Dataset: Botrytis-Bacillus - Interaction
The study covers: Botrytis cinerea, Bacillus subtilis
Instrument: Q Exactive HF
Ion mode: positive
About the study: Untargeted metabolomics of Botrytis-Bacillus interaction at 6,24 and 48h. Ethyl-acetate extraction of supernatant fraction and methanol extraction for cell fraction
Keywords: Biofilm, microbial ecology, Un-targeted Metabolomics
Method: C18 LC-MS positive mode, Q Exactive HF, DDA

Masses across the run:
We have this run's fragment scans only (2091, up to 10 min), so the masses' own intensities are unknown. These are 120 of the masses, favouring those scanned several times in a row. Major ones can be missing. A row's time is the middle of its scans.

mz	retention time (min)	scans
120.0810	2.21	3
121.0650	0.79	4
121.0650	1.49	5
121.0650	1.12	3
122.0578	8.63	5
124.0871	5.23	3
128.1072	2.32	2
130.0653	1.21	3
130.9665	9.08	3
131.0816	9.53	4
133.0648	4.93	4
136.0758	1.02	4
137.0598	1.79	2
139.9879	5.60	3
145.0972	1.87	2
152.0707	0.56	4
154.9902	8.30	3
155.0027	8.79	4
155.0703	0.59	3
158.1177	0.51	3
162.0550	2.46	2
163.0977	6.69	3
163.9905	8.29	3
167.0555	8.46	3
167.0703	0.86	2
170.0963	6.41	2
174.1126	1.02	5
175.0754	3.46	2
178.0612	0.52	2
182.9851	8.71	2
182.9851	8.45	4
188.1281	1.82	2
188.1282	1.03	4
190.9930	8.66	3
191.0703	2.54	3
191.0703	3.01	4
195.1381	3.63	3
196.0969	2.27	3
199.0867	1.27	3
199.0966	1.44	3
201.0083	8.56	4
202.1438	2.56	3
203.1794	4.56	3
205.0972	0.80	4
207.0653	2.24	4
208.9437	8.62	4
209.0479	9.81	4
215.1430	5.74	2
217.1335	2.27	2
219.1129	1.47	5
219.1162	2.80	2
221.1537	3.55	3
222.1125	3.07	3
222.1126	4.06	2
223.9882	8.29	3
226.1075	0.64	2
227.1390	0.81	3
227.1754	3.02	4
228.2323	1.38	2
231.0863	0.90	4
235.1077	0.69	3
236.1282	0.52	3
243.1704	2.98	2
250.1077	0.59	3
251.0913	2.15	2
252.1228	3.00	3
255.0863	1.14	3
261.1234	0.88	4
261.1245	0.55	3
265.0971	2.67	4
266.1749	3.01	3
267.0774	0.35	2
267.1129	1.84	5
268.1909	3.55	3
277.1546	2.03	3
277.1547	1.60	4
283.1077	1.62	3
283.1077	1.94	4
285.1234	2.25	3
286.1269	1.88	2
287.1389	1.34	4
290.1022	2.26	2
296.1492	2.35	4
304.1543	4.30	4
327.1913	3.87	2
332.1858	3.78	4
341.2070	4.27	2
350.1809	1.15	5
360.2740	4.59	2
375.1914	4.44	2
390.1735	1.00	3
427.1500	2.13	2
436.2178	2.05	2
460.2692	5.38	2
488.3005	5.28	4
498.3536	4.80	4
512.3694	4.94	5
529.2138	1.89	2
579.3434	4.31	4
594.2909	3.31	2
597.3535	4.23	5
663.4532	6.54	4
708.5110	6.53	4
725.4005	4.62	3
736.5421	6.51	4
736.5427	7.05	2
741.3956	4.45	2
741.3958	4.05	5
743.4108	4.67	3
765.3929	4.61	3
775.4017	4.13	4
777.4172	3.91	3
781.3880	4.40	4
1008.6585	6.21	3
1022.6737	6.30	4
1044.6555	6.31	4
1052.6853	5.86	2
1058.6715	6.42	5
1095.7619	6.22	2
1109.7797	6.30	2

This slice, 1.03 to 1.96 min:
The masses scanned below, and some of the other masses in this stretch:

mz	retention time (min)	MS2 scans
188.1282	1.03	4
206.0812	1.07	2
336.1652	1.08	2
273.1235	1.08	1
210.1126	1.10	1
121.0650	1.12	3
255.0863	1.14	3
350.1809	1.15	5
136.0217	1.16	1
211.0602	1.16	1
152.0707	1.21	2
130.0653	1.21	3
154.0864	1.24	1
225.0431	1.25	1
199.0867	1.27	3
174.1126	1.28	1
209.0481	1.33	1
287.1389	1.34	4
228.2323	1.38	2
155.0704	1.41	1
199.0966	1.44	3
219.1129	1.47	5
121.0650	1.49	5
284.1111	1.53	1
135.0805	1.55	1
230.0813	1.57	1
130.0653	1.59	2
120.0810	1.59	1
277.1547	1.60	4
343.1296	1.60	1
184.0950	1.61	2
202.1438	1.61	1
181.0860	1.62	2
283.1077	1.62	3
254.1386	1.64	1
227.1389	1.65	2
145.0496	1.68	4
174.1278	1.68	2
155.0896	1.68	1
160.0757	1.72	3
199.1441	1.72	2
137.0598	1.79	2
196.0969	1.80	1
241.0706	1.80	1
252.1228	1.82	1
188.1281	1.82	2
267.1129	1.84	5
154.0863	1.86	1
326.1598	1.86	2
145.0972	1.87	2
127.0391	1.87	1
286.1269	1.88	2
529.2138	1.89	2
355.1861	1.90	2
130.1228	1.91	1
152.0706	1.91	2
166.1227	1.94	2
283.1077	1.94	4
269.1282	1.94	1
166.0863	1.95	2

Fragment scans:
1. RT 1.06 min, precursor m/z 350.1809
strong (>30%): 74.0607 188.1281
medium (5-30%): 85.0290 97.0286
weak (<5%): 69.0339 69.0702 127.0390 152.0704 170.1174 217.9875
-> Ion formula C15H28NO8+; adduct and structure open.
Peak assignments: 69.0339: C4H5O+; 74.0607: C3H8NO+; 85.0290: C4H5O2+; 97.0286: C5H5O2+; 188.1281: C9H18NO3+

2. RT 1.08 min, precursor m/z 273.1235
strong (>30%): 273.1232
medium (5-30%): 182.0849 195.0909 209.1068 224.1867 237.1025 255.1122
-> Likely formula C15H16N2O3 ([M+H]+, ion C15H17N2O3+).

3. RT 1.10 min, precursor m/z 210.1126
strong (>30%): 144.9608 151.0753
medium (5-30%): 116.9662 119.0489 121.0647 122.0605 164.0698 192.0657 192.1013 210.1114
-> Likely formula C11H15NO3 ([M+H]+, ion C11H16NO3+).
Peak assignments: 119.0489: C8H7O+ loss of C3H9NO2; 121.0647: C8H9O+ loss of C3H7NO2; 122.0605: C7H8NO+ loss of C4H8O2; 151.0753: C9H11O2+ loss of C2H5NO; 192.1013: C11H14NO2+ loss of H2O; 210.1114: precursor

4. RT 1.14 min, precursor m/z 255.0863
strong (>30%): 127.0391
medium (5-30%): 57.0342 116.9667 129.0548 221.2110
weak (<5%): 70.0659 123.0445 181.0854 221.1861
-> Ion formula C12H15O6+; adduct and structure open.
Peak assignments: 57.0342: C3H5O+; 127.0391: C6H7O3+; 129.0548: C6H9O3+

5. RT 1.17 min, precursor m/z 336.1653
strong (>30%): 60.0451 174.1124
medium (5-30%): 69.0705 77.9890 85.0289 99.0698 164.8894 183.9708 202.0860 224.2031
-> Ion formula probably C14H26NO8+.
Peak assignments: 60.0451: C2H6NO+; 69.0705: C5H9+; 85.0289: C4H5O2+; 174.1124: C8H16NO3+; 202.0860: C12H12NO2+

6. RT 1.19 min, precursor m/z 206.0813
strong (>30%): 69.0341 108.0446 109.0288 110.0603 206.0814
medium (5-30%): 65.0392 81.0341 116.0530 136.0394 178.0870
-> Ion formula C11H12NO3+; adduct and structure open.
Chance of each structure for C11H11NO3 [M+H]+: 1-(4-hydroxyphenyl)-3-methylpyrrolidine-2,5-dione, CC1CC(=O)N(c2ccc(O)cc2)C1=O (0.16); 1-(4-hydroxyphenyl)piperidine-2,6-dione, O=C1CCCC(=O)N1c1ccc(O)cc1 (0.03); not listed (0.81)
Peak assignments: 65.0392: C5H5+; 69.0341: C4H5O+; 81.0341: C5H5O+; 108.0446: C6H6NO+ loss of C5H6O2; 109.0288: C6H5O2+ loss of C5H7NO; 110.0603: C6H8NO+ loss of C5H4O2; 136.0394: C7H6NO2+ loss of C4H6O; 178.0870: C10H12NO2+ loss of CO; 206.0814: precursor

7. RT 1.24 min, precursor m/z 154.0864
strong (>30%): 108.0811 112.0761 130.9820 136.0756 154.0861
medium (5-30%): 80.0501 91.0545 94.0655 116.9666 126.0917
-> Ion formula C8H12NO2+; adduct and structure open.
Peak assignments: 80.0501: C5H6N+ loss of C3H6O2; 91.0545: C7H7+ loss of CH5NO2; 94.0655: C6H8N+ loss of C2H4O2; 108.0811: C7H10N+ loss of CH2O2; 112.0761: C6H10NO+ loss of C2H2O; 126.0917: C7H12NO+ loss of CO; 136.0756: C8H10NO+ loss of H2O; 154.0861: precursor

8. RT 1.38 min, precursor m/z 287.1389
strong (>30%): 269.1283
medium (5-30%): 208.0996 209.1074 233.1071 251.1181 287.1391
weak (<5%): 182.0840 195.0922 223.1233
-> Likely formula C16H18N2O3 ([M+H]+, ion C16H19N2O3+). Class: Harmala alkaloids.
Chance of each structure for C16H18N2O3 [M+H]+: 5-(9H-pyrido[3,4-b]indol-1-yl)pentane-1,2,5-triol, OCC(O)CCC(O)c1nccc2c1[nH]c1ccccc12 (in silico) (0.07); CC(C(O)CO)C(O)c1nccc2c1[nH]c1ccccc12 (in silico) (0.05); OCC(O)C(O)CCc1nccc2c1[nH]c1ccccc12 (in silico) (0.03); not listed (0.85)
Peak assignments: 209.1074: C14H13N2+ loss of C2H6O3; 233.1071: C16H13N2+ loss of 3 H2O; 251.1181: C16H15N2O+ loss of 2 H2O; 269.1283: C16H17N2O2+ loss of H2O; 287.1391: precursor

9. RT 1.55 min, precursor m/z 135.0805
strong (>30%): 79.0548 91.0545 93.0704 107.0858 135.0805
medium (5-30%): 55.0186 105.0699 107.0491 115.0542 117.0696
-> Ion formula C9H11O+; adduct and structure open.
Peak assignments: 55.0186: C3H3O+ loss of C6H8; 79.0548: C6H7+ loss of C3H4O; 91.0545: C7H7+ loss of C2H4O; 93.0704: C7H9+ loss of C2H2O; 105.0699: C8H9+ loss of CH2O; 107.0491: C7H7O+ loss of C2H4; 107.0858: C8H11+ loss of CO; 117.0696: C9H9+ loss of H2O; 135.0805: precursor

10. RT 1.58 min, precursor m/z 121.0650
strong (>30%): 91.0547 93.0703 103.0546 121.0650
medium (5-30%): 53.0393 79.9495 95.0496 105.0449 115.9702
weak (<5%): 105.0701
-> Ion formula C8H9O+; adduct and structure open.
Peak assignments: 53.0393: C4H5+ loss of C4H4O; 91.0547: C7H7+ loss of CH2O; 93.0703: C7H9+ loss of CO; 95.0496: C6H7O+ loss of C2H2; 103.0546: C8H7+ loss of H2O; 121.0650: precursor

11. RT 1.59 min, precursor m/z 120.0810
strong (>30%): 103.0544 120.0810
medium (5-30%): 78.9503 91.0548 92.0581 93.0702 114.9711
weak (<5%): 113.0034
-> Ion formula C8H10N+; adduct and structure open.
Peak assignments: 91.0548: C7H7+ loss of CH3N; 93.0702: C7H9+ loss of HCN; 103.0544: C8H7+ loss of NH3; 120.0810: precursor

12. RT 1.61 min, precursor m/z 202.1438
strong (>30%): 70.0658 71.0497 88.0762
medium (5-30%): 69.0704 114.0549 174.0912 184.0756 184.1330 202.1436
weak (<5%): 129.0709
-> Likely formula C10H19NO3 ([M+H]+, ion C10H20NO3+).
Peak assignments: 69.0704: C5H9+; 70.0658: C4H8N+; 71.0497: C4H7O+; 88.0762: C4H10NO+; 114.0549: C5H8NO2+ loss of C5H12O; 184.1330: C10H18NO2+ loss of H2O; 202.1436: precursor

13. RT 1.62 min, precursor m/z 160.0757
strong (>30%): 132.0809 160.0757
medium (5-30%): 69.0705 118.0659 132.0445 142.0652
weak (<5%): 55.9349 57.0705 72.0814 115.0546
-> Ion formula C10H10NO+; adduct and structure open.
Peak assignments: 115.0546: C9H7+ loss of CH3NO; 118.0659: C8H8N+ loss of C2H2O; 132.0445: C8H6NO+ loss of C2H4; 132.0809: C9H10N+ loss of CO; 142.0652: C10H8N+ loss of H2O; 160.0757: precursor

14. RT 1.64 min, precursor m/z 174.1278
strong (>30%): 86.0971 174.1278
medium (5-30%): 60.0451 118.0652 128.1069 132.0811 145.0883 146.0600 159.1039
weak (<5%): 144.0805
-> Ion formula C12H16N+; adduct and structure open.
Chance of each structure for C12H15N [M+H]+: 2,2,4-Trimethyl-1,2-dihydroquinoline, CC1=CC(C)(C)Nc2ccccc21 (0.18); not listed (0.82)
Peak assignments: 86.0971: C5H12N+ loss of C7H4; 118.0652: C8H8N+ loss of C4H8; 132.0811: C9H10N+ loss of C3H6; 144.0805: C10H10N+ loss of C2H6; 145.0883: C10H11N+•; 159.1039: C11H13N+•; 174.1278: precursor

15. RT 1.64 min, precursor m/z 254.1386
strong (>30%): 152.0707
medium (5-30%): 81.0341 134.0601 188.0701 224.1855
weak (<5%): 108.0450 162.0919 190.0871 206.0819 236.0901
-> Likely formula C13H19NO4 ([M+H]+, ion C13H20NO4+).
Peak assignments: 81.0341: C5H5O+; 134.0601: C8H8NO+; 152.0707: C8H10NO2+; 188.0701: C11H10NO2+; 190.0871: C11H12NO2+; 206.0819: C11H12NO3+

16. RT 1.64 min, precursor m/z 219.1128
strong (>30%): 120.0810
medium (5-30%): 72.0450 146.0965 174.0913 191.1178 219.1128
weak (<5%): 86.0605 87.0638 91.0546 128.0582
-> Ion formula C12H15N2O2+; adduct and structure open. Class: Carboxylic acids and derivatives.
Chance of each structure for C12H14N2O2 [M+H]+: Cyclo(L-Phe-Ala), CC1NC(=O)C(Cc2ccccc2)NC1=O (0.46); not listed (0.54)
Peak assignments: 72.0450: C3H6NO+; 120.0810: C8H10N+ loss of C4H5NO2; 146.0965: C10H12N+ loss of C2H3NO2; 174.0913: C11H12NO+ loss of CH3NO; 191.1178: C11H15N2O+ loss of CO; 219.1128: precursor

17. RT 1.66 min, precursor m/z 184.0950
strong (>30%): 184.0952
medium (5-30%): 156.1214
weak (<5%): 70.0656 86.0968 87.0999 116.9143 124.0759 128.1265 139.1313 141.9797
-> Small ions: 124.0759 C7H10NO+, 86.0968 C5H12N+, 70.0656 C4H8N+. Commonly read as 86.0968 (leucine or isoleucine immonium), 70.0656 (proline immonium), though other structures fit. Formula: undetermined. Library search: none.

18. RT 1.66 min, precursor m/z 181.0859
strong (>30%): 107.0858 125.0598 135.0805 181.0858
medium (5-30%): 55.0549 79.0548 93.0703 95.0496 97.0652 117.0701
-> Ion formula C10H13O3+; adduct and structure open.
Peak assignments: 55.0549: C4H7+; 79.0548: C6H7+; 93.0703: C7H9+ loss of C3H4O3; 95.0496: C6H7O+ loss of C4H6O2; 97.0652: C6H9O+ loss of C4H4O2; 107.0858: C8H11+ loss of C2H2O3; 117.0701: C9H9+ loss of CH2O2 + H2O; 125.0598: C7H9O2+ loss of C3H4O; 135.0805: C9H11O+ loss of CH2O2; 181.0858: precursor

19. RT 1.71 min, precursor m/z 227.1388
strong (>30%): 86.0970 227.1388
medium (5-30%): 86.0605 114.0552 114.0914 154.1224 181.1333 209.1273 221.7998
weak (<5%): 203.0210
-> Likely formula C11H18N2O3 ([M+H]+, ion C11H19N2O3+).
Chance of each structure for C11H18N2O3 [M+H]+: cyclo(L-Leu-L-4-Hyp), CC(C)CC1NC(=O)C2CC(O)CN2C1=O (0.15); CC(C)CC1NC(=O)C2C(O)CCN2C1=O (0.11); CCC(C)C1NC(=O)C2CC(O)CN2C1=O (0.06); CCC(C)C1NC(=O)C2C(O)CCN2C1=O (0.04); CC(C)CC1N=C(O)C2CCC(O)N2C1=O (0.03); not listed (0.61)
Peak assignments: 86.0605: C4H8NO+; 86.0970: C5H12N+; 114.0552: C5H8NO2+; 114.0914: C6H12NO+; 154.1224: C9H16NO+ loss of C2H3NO2; 181.1333: C10H17N2O+ loss of CH2O2; 227.1388: precursor

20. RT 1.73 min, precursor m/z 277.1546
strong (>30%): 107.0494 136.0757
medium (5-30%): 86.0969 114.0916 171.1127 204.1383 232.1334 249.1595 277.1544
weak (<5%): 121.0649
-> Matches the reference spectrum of Cyclo(Tyr-Leu). Formula C15H20N2O3, ion [M+H]+, structure CC(C)CC1NC(=O)C(Cc2ccc(O)cc2)NC1=O. Stereochemistry is not determined.
Peak assignments: 86.0969: C5H12N+; 107.0494: C7H7O+; 114.0916: C6H12NO+; 121.0649: C8H9O+; 136.0757: C8H10NO+; 171.1127: C8H15N2O2+; 204.1383: C13H18NO+ loss of C2H3NO2; 232.1334: C14H18NO2+ loss of CH3NO; 249.1595: C14H21N2O2+ loss of CO; 277.1544: precursor

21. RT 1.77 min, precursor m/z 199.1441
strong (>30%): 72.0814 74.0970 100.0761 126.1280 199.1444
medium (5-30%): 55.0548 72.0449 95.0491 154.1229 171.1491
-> Ion formula C10H19N2O2+; adduct and structure open.
Chance of each structure for C10H18N2O2 [M+H]+: 3,6-Diisopropylpiperazine-2,5-dione, CC(C)C1NC(=O)C(C(C)C)NC1=O (0.16); not listed (0.84)
Peak assignments: 55.0548: C4H7+; 72.0449: C3H6NO+; 72.0814: C4H10N+; 74.0970: C4H12N+; 95.0491: C6H7O+; 100.0761: C5H10NO+ loss of C5H9NO; 126.1280: C8H16N+ loss of C2H3NO2; 154.1229: C9H16NO+ loss of CH3NO; 171.1491: C9H19N2O+ loss of CO; 199.1444: precursor

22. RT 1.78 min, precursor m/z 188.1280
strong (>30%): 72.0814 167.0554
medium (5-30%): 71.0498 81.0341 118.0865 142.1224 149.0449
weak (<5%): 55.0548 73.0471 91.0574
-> Likely formula C9H17NO3 ([M+H]+, ion C9H18NO3+).
Chance of each structure for C9H17NO3 [M+H]+: 3-methyl-2-(2-methylpropanoylamino)butanoic acid, CC(C)C(=O)NC(C(=O)O)C(C)C (0.07); 2-(butanoylamino)pentanoic acid, CCCC(=O)NC(CCC)C(=O)O (0.03); not listed (0.90)
Peak assignments: 71.0498: C4H7O+; 72.0814: C4H10N+; 81.0341: C5H5O+; 118.0865: C5H12NO2+ loss of C4H6O; 142.1224: C8H16NO+ loss of CH2O2

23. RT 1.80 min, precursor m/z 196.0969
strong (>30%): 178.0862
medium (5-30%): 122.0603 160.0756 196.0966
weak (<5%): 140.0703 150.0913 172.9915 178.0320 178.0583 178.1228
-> Likely formula C10H13NO3 ([M+H]+, ion C10H14NO3+).
Chance of each structure for C10H13NO3 [M+H]+: CCCNc1c(O)cccc1C(=O)O (0.10); 2-(4-hydroxyanilino)butanoic acid, CCC(Nc1ccc(O)cc1)C(=O)O (0.04); not listed (0.86)
Peak assignments: 122.0603: C7H8NO+ loss of C3H6O2; 150.0913: C9H12NO+ loss of CH2O2; 160.0756: C10H10NO+ loss of 2 H2O; 178.0862: C10H12NO2+ loss of H2O; 196.0966: precursor

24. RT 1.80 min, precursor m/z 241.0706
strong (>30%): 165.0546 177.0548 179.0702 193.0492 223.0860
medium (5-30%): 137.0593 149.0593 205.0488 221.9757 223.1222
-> Likely formula C11H12O6 ([M+H]+, ion C11H13O6+).
Peak assignments: 137.0593: C8H9O2+; 149.0593: C9H9O2+ loss of C2H4O4; 165.0546: C9H9O3+ loss of C2H4O3; 177.0548: C10H9O3+ loss of CH2O2 + H2O; 179.0702: C10H11O3+ loss of CH2O3; 193.0492: C10H9O4+ loss of CH4O2

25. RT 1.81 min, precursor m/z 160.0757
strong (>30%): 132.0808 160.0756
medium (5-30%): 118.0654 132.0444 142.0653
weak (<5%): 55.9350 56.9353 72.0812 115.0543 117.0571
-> Ion formula C10H10NO+; adduct and structure open.
Peak assignments: 115.0543: C9H7+ loss of CH3NO; 118.0654: C8H8N+ loss of C2H2O; 132.0444: C8H6NO+ loss of C2H4; 132.0808: C9H10N+ loss of CO; 142.0653: C10H8N+ loss of H2O; 160.0756: precursor

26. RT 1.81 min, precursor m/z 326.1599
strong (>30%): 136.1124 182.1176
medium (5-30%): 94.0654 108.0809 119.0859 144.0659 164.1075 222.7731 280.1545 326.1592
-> Likely formula C16H23NO6 ([M+H]+, ion C16H24NO6+).
Chance of each structure for C16H23NO6 [M+H]+: Monocrotaline, CC1C(=O)OC2CCN3CC=C(COC(=O)C(C)(O)C1(C)O)C23 (0.21); not listed (0.79)
Peak assignments: 94.0654: C6H8N+; 108.0809: C7H10N+; 119.0859: C9H11+; 136.1124: C9H14N+; 144.0659: C6H10NO3+; 164.1075: C10H14NO+; 182.1176: C10H16NO2+; 280.1545: C15H22NO4+ loss of CH2O2; 326.1592: precursor

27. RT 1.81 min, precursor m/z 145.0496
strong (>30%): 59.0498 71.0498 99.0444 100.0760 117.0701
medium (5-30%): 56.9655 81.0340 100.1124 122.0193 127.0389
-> Ion formula C6H9O4+; adduct and structure open. Possibly formed in the source.
Peak assignments: 59.0498: C3H7O+ loss of C3H2O3; 71.0498: C4H7O+ loss of C2H2O3; 81.0340: C5H5O+ loss of CH2O2 + H2O; 99.0444: C5H7O2+ loss of CH2O2; 127.0389: C6H7O3+ loss of H2O

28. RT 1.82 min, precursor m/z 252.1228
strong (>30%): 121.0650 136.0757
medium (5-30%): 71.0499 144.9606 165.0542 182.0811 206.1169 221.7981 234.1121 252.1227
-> Likely formula C13H17NO4 ([M+H]+, ion C13H18NO4+).
Chance of each structure for C13H17NO4 [M+H]+: 5-[2-(4-hydroxyphenyl)ethylamino]-5-oxopentanoic acid, O=C(O)CCCC(=O)NCCc1ccc(O)cc1 (in silico) (0.20); not listed (0.80)
Peak assignments: 71.0499: C4H7O+; 121.0650: C8H9O+; 136.0757: C8H10NO+; 165.0542: C9H9O3+ loss of C4H9NO; 182.0811: C9H12NO3+ loss of C4H6O; 234.1121: C13H16NO3+ loss of H2O; 252.1227: precursor

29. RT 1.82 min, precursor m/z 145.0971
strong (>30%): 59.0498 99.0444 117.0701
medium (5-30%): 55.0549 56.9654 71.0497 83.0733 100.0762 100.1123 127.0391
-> Ion formula C6H13N2O2+; adduct and structure open.
Peak assignments: 55.0549: C4H7+ loss of C2H6N2O2; 59.0498: C3H7O+ loss of C3H6N2O; 71.0497: C4H7O+ loss of C2H6N2O; 99.0444: C5H7O2+ loss of CH6N2; 100.0762: C5H10NO+ loss of CH3NO

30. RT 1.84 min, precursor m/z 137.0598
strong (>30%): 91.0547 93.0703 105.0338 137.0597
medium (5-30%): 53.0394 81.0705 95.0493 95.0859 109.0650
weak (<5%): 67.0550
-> Ion formula C8H9O2+; adduct and structure open.
Peak assignments: 53.0394: C4H5+ loss of C4H4O2; 67.0550: C5H7+ loss of C3H2O2; 81.0705: C6H9+ loss of C2O2; 91.0547: C7H7+ loss of CH2O2; 93.0703: C7H9+ loss of CO2; 95.0493: C6H7O+ loss of C2H2O; 105.0338: C7H5O+ loss of CH4O; 109.0650: C7H9O+ loss of CO; 137.0597: precursor

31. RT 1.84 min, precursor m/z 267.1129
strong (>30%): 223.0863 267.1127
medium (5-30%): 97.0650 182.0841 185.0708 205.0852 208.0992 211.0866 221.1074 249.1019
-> Likely formula C16H14N2O2 ([M+H]+, ion C16H15N2O2+).
Chance of each structure for C16H14N2O2 [M+H]+: CC(=O)CCC(=O)c1nccc2c1[nH]c1ccccc12 (in silico) (0.07); O=CCCCC(=O)c1nccc2c1[nH]c1ccccc12 (in silico) (0.07); not listed (0.86)
Peak assignments: 97.0650: C6H9O+; 182.0841: C12H10N2+•; 185.0708: C11H9N2O+ loss of C5H6O; 208.0992: C14H12N2+•; 211.0866: C13H11N2O+ loss of C3H4O; 221.1074: C15H13N2+ loss of CH2O2; 223.0863: C14H11N2O+ loss of C2H4O; 249.1019: C16H13N2O+ loss of H2O; 267.1127: precursor

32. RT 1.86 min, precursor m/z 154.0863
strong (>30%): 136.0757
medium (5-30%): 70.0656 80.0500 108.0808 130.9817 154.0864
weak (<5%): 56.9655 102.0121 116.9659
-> Likely formula C8H11NO2 ([M+H]+, ion C8H12NO2+).
Chance of each structure for C8H11NO2 [M+H]+: 1-[5-(hydroxymethyl)-1H-pyrrol-2-yl]propan-1-one, CCC(=O)c1ccc(CO)[nH]1 (0.07); 4-(1H-pyrrol-2-yl)butanoic acid, O=C(O)CCCc1ccc[nH]1 (0.04); not listed (0.89)
Peak assignments: 70.0656: C4H8N+ loss of C4H4O2; 80.0500: C5H6N+ loss of C3H6O2; 108.0808: C7H10N+ loss of CH2O2; 136.0757: C8H10NO+ loss of H2O; 154.0864: precursor

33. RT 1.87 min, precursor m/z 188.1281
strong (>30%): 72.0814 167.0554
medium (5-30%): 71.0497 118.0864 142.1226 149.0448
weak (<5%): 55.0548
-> Likely formula C9H17NO3 ([M+H]+, ion C9H18NO3+).
Chance of each structure for C9H17NO3 [M+H]+: 3-methyl-2-(2-methylpropanoylamino)butanoic acid, CC(C)C(=O)NC(C(=O)O)C(C)C (0.07); 2-(butanoylamino)pentanoic acid, CCCC(=O)NC(CCC)C(=O)O (0.03); not listed (0.90)
Peak assignments: 71.0497: C4H7O+; 72.0814: C4H10N+; 118.0864: C5H12NO2+ loss of C4H6O; 142.1226: C8H16NO+ loss of CH2O2

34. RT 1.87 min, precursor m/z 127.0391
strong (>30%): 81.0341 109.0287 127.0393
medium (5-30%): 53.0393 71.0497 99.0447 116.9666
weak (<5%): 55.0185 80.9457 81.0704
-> Ion formula C6H7O3+; adduct and structure open.
Peak assignments: 53.0393: C4H5+ loss of C2H2O3; 55.0185: C3H3O+ loss of C3H4O2; 71.0497: C4H7O+ loss of C2O2; 81.0341: C5H5O+ loss of CH2O2; 99.0447: C5H7O2+ loss of CO; 109.0287: C6H5O2+ loss of H2O; 127.0393: precursor

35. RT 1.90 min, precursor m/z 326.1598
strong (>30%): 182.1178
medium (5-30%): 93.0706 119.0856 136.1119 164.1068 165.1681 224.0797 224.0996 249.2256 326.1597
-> Likely formula C16H23NO6 ([M+H]+, ion C16H24NO6+).
Chance of each structure for C16H23NO6 [M+H]+: Monocrotaline, CC1C(=O)OC2CCN3CC=C(COC(=O)C(C)(O)C1(C)O)C23 (0.21); not listed (0.79)
Peak assignments: 93.0706: C7H9+; 119.0856: C9H11+; 136.1119: C9H14N+; 164.1068: C10H14NO+; 182.1178: C10H16NO2+; 326.1597: precursor

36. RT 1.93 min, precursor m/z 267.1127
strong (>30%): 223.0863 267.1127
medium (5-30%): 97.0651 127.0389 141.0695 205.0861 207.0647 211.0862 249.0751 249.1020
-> Likely formula C16H14N2O2 ([M+H]+, ion C16H15N2O2+).
Chance of each structure for C16H14N2O2 [M+H]+: CC(=O)CCC(=O)c1nccc2c1[nH]c1ccccc12 (in silico) (0.07); O=CCCCC(=O)c1nccc2c1[nH]c1ccccc12 (in silico) (0.07); not listed (0.86)
Peak assignments: 97.0651: C6H9O+; 141.0695: C11H9+; 211.0862: C13H11N2O+ loss of C3H4O; 223.0863: C14H11N2O+ loss of C2H4O; 249.1020: C16H13N2O+ loss of H2O; 267.1127: precursor

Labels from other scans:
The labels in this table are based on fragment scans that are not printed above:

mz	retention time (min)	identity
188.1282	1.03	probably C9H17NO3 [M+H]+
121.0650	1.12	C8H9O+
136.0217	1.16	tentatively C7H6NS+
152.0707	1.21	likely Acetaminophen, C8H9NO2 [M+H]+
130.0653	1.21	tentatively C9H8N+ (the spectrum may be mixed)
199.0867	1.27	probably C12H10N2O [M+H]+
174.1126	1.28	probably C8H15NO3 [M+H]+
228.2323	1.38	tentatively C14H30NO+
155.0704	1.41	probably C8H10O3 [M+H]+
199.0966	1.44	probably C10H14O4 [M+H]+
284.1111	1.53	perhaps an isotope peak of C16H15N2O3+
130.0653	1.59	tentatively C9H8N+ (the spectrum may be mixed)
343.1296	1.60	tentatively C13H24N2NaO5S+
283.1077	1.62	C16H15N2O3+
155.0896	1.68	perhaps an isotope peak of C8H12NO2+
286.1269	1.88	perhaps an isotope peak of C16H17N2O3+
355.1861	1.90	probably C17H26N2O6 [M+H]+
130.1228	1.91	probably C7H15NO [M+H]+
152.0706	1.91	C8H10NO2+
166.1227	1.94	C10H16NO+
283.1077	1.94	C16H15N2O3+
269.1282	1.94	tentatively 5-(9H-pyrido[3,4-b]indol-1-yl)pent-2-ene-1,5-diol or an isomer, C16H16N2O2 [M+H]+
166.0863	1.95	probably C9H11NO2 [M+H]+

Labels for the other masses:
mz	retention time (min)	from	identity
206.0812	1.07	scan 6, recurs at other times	C11H12NO3+ (perhaps background, or a peak's tail)
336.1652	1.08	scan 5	tentatively C14H26NO8+
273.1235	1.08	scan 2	probably C15H16N2O3 [M+H]+
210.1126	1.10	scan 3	probably C11H15NO3 [M+H]+
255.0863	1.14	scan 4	C12H15O6+
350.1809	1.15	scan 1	C15H28NO8+
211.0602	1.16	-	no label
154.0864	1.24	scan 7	C8H12NO2+
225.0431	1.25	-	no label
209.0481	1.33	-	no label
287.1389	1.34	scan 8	probably C16H18N2O3 [M+H]+
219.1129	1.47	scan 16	C12H15N2O2+
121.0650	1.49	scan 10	C8H9O+
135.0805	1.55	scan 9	C9H11O+
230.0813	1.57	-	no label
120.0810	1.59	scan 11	C8H10N+
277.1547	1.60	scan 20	putatively Cyclo(Tyr-Leu) or an isomer, C15H20N2O3 [M+H]+
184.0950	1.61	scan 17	no label
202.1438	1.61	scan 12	probably C10H19NO3 [M+H]+
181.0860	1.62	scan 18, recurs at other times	C10H13O3+ (perhaps background, or a peak's tail)
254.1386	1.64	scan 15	probably C13H19NO4 [M+H]+
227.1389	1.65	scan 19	probably C11H18N2O3 [M+H]+
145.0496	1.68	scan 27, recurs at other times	C6H9O4+ (perhaps background, or a peak's tail)
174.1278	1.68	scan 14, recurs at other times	C12H16N+ (perhaps background, or a peak's tail)
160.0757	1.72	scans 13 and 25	C10H10NO+
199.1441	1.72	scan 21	C10H19N2O2+
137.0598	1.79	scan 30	C8H9O2+
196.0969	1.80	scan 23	probably C10H13NO3 [M+H]+
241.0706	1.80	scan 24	probably C11H12O6 [M+H]+
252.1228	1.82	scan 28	probably C13H17NO4 [M+H]+
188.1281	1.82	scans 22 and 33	probably C9H17NO3 [M+H]+
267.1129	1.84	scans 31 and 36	probably C16H14N2O2 [M+H]+
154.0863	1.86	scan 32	probably C8H11NO2 [M+H]+
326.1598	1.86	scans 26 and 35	probably C16H23NO6 [M+H]+
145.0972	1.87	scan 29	C6H13N2O2+
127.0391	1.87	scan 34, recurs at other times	C6H7O3+ (perhaps background, or a peak's tail)
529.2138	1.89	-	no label